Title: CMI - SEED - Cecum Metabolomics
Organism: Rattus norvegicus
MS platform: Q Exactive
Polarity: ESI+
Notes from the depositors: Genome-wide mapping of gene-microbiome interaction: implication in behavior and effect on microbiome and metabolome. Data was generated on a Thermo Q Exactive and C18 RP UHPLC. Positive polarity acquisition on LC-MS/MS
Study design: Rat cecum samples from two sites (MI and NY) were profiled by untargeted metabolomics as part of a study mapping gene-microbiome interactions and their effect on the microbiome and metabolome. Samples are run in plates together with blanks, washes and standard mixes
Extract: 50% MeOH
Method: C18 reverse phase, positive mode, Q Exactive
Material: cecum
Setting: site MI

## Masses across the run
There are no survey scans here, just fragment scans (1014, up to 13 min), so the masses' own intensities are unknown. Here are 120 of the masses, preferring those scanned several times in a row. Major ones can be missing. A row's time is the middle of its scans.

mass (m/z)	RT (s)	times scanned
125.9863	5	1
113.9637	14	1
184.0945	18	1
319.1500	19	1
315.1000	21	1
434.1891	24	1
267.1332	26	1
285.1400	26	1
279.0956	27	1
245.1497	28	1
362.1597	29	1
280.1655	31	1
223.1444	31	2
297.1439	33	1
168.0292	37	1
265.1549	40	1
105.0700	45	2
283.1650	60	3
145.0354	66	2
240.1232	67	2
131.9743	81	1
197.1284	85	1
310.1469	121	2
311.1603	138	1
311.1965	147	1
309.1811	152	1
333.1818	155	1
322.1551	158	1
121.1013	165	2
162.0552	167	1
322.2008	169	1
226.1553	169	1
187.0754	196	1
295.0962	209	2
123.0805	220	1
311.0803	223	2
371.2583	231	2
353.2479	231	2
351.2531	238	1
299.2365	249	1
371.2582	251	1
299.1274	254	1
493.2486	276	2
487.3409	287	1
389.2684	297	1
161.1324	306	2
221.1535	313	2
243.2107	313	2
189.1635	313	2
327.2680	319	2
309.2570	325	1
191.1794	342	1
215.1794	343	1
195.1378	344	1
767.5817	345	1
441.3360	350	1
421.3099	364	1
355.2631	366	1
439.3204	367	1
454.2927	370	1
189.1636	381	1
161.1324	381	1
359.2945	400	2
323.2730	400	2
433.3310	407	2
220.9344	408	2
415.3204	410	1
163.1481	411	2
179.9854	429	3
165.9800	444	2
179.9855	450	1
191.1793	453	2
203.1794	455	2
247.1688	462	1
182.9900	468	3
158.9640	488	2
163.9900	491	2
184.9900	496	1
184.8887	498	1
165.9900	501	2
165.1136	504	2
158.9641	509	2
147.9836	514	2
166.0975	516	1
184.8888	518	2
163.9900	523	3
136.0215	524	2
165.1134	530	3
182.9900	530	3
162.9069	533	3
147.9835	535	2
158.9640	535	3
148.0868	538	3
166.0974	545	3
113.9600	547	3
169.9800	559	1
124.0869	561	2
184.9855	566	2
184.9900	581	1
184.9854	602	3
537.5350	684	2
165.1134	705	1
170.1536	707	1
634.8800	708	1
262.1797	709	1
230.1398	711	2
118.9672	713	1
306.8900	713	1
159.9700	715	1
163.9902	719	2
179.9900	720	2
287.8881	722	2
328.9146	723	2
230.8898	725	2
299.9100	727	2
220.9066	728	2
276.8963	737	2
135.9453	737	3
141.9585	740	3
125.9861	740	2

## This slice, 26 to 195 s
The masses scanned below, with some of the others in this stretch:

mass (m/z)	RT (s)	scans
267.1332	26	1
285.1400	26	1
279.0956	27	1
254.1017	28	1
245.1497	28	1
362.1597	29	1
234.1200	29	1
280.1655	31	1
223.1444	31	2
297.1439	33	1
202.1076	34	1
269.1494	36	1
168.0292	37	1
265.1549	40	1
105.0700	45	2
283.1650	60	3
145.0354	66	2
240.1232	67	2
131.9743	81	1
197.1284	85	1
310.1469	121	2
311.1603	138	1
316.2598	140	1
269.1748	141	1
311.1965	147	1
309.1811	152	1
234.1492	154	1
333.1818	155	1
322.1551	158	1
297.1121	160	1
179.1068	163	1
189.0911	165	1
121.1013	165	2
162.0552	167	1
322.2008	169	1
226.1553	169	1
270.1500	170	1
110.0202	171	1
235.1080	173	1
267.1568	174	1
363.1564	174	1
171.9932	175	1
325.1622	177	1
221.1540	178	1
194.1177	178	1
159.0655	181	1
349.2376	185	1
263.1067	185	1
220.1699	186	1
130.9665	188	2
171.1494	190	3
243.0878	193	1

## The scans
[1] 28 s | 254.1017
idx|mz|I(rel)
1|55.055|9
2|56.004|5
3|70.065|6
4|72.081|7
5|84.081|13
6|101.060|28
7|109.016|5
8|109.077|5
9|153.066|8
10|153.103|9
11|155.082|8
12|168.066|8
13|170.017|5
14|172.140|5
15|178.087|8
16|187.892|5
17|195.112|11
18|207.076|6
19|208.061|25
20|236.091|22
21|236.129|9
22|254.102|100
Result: Mass differences fit H2O to 236.091, C2H6O to 208.061. Ion formula probably C12H16NO5+. This ion alone may not settle the call. (p = 0.66)

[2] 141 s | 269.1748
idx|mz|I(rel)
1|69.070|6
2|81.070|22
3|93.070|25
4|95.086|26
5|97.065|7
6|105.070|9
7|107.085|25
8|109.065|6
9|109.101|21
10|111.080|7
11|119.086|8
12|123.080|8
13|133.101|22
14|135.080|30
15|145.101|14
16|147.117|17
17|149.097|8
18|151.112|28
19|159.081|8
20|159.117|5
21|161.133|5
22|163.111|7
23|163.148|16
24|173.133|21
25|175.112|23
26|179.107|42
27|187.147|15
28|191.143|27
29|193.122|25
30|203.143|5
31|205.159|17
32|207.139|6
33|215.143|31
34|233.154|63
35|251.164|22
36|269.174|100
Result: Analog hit: Dihydroartemisinin | CC1CCC2C(C)C(O)OC3OC4(C)CCC1C32OO4 | [M+H-H2O]+ | delta +2.0157 | +H2. Ion formula C15H25O4+. The formula is firmer than the structure.

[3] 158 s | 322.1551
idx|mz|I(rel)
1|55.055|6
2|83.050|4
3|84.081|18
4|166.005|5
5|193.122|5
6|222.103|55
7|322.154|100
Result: Best formula C19H19N3O2 as [M+H]+; not identified further.

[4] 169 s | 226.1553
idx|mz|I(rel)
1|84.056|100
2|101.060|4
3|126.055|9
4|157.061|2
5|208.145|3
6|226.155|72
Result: By mass alone: 126.055 C6H8NO2+, 84.056 C3H6N3+. Tentative formulas, best first: C11H20N3O2+ 0.69. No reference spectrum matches.

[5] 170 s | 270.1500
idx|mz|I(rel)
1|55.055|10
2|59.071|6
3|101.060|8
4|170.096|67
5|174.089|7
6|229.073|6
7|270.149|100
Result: Ion C17H20NO2+, likely [M]+ of C17H20NO2; structure open. (p = 0.78).
Candidates for C17H20NO2 [M]+, with the chance of each:
- O=C(O)CCCC[n+]1ccc(Cc2ccccc2)cc1 (in silico) 0.09
- O=C(O)CCCC[n+]1cccc(Cc2ccccc2)c1 (in silico) 0.08
- not listed 0.83

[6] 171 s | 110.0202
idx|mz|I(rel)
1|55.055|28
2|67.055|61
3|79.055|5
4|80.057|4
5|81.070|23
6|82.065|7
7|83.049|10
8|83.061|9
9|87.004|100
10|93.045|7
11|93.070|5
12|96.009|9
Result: Likely inorganic or metal-containing ion. A better scan would help confirm this. (p = 0.90)

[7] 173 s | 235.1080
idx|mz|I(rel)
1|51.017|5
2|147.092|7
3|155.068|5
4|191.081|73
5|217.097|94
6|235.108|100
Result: Mass differences fit H2O to 217.097. Ion C12H15N2O3+, likely [M+H]+ of C12H14N2O3; structure open. A better scan would help confirm this. (p = 0.88).
Candidates for C12H14N2O3 [M+H]+, with the chance of each:
- 4-(2-hydroxyethyl)-6,7-dimethyl-1H-quinoxaline-2,3-dione, Cc1cc2[nH]c(=O)c(=O)n(CCO)c2cc1C 0.10
- not listed 0.90

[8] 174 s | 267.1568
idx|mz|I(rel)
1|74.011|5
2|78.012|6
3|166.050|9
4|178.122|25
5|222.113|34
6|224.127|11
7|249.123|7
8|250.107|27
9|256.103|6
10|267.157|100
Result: Ion formula probably C13H24NaO4+.

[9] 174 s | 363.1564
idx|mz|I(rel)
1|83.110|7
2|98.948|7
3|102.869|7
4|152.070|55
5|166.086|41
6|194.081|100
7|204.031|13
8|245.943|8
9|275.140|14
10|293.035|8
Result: Ion formula probably C18H23N2O6+. (p = 0.50)

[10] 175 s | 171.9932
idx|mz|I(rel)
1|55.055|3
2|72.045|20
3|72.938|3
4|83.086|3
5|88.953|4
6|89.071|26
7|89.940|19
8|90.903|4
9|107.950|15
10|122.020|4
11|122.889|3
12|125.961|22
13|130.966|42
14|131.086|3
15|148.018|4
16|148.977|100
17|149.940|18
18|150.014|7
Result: Likely inorganic or metal-containing ion. (p = 0.80)

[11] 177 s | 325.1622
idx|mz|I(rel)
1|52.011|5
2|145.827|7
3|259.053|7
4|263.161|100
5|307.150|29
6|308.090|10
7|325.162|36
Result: The ion is C15H26NaO6+. A better scan would help confirm this. (p = 0.93)

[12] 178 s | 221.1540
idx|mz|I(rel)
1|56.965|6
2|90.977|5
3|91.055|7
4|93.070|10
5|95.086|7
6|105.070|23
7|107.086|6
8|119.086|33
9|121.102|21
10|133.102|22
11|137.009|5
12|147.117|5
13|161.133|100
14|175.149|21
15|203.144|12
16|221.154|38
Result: Mass differences fit H2O to 203.144, CH2O2 to 175.149, C2H4O2 to 161.133. Ion C14H21O2+, likely [M+H]+ of C14H20O2; structure open. (p = 0.81)

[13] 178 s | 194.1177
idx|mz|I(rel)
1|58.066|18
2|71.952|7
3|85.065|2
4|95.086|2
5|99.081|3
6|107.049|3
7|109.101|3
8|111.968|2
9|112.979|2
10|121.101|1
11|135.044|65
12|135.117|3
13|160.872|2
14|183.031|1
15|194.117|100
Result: Mass differences fit C3H9N to 135.044. Tentatively (4-carboxyphenyl)methyl-trimethylazanium, C[N+](C)(C)Cc1ccc(C(=O)O)cc1 (C11H16NO2, [M]+). (p = 0.56).
Candidates for C11H16NO2 [M]+, with the chance of each:
- (4-carboxyphenyl)methyl-trimethylazanium, C[N+](C)(C)Cc1ccc(C(=O)O)cc1 0.56
- (3-carboxyphenyl)methyl-trimethylazanium, C[N+](C)(C)Cc1cccc(C(=O)O)c1 0.06
- not listed 0.38

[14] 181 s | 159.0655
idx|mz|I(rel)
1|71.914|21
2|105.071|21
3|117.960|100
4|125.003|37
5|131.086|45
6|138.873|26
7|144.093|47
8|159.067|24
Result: Likely inorganic or metal-containing ion. A better scan would help confirm this. (p = 0.74)

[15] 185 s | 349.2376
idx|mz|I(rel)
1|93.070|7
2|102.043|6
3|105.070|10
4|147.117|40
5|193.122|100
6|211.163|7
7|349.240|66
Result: By mass alone: 147.117 C11H15+, 105.070 C8H9+, 93.070 C7H9+. Tentative formulas, best first: C21H33O4+ 0.75. The first would be C21H32O4 as [M+H]+. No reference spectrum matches.

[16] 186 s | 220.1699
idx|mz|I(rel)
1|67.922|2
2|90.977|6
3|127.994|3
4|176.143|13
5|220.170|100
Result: Ion C14H22NO+, likely [M+H]+ of C14H21NO; structure open. A better scan would help confirm this. (p = 0.73).
Candidates for C14H21NO [M+H]+, with the chance of each:
- C=C1CC2C(=O)CCC3(CC)CCCN1C23 0.06
- CC(=O)C1C2C(CN1C)C1CCC2C12CC2 0.04
- not listed 0.90

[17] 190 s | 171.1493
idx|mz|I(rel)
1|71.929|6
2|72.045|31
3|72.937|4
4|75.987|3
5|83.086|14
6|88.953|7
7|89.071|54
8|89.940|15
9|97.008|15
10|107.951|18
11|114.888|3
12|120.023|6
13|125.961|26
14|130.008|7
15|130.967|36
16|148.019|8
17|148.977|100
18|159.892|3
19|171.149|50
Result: Ion formula probably C9H19N2O+. Much of the strong signal is not assigned to this ion.

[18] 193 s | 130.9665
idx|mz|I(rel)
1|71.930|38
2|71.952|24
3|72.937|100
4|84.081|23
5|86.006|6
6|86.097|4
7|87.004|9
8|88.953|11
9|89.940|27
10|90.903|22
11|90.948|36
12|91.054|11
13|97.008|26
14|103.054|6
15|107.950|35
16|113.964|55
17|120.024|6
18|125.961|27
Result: Likely inorganic or metal-containing ion. (p = 0.80)

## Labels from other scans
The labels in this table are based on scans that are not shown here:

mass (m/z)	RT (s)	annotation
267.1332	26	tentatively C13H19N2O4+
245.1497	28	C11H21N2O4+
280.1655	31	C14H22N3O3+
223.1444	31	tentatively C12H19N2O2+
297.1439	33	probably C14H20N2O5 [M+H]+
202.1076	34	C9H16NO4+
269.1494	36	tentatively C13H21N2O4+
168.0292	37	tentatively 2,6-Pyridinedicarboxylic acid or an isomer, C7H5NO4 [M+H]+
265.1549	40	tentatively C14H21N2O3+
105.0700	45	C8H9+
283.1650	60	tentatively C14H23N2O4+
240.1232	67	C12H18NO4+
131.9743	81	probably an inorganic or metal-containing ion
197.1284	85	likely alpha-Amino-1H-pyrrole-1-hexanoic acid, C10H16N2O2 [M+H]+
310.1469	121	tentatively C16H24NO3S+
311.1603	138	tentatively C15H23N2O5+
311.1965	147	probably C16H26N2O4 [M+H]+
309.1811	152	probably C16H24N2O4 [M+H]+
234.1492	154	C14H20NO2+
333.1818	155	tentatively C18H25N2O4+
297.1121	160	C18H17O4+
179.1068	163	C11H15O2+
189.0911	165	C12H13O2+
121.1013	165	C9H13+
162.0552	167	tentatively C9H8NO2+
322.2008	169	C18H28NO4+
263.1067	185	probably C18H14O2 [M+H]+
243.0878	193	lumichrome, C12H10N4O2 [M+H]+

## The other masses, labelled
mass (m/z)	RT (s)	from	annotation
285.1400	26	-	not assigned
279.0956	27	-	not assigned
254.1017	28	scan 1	tentatively C12H16NO5+
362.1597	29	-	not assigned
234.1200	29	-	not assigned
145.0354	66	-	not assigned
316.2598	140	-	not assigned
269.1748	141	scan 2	C15H25O4+
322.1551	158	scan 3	probably C19H19N3O2 [M+H]+
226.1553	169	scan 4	not assigned
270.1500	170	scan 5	probably C17H20NO2 [M]+
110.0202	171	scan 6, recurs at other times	probably an inorganic or metal-containing ion (perhaps background, or a peak's tail)
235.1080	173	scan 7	probably C12H14N2O3 [M+H]+
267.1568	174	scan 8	tentatively C13H24NaO4+
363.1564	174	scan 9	tentatively C18H23N2O6+
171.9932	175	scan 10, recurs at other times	probably an inorganic or metal-containing ion (perhaps background, or a peak's tail)
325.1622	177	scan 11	probably C15H26NaO6+
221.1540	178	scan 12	probably C14H20O2 [M+H]+
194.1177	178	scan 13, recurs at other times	tentatively (4-carboxyphenyl)methyl-trimethylazanium, C11H16NO2 [M]+, usually a lab contaminant (perhaps background, or a peak's tail)
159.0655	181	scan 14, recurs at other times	probably an inorganic or metal-containing ion (perhaps background, or a peak's tail)
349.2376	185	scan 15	not assigned
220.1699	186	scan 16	probably C14H21NO [M+H]+
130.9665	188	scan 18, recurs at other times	probably an inorganic or metal-containing ion (perhaps background, or a peak's tail)
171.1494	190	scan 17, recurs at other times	tentatively C9H19N2O+ (the spectrum may be mixed) (perhaps background, or a peak's tail)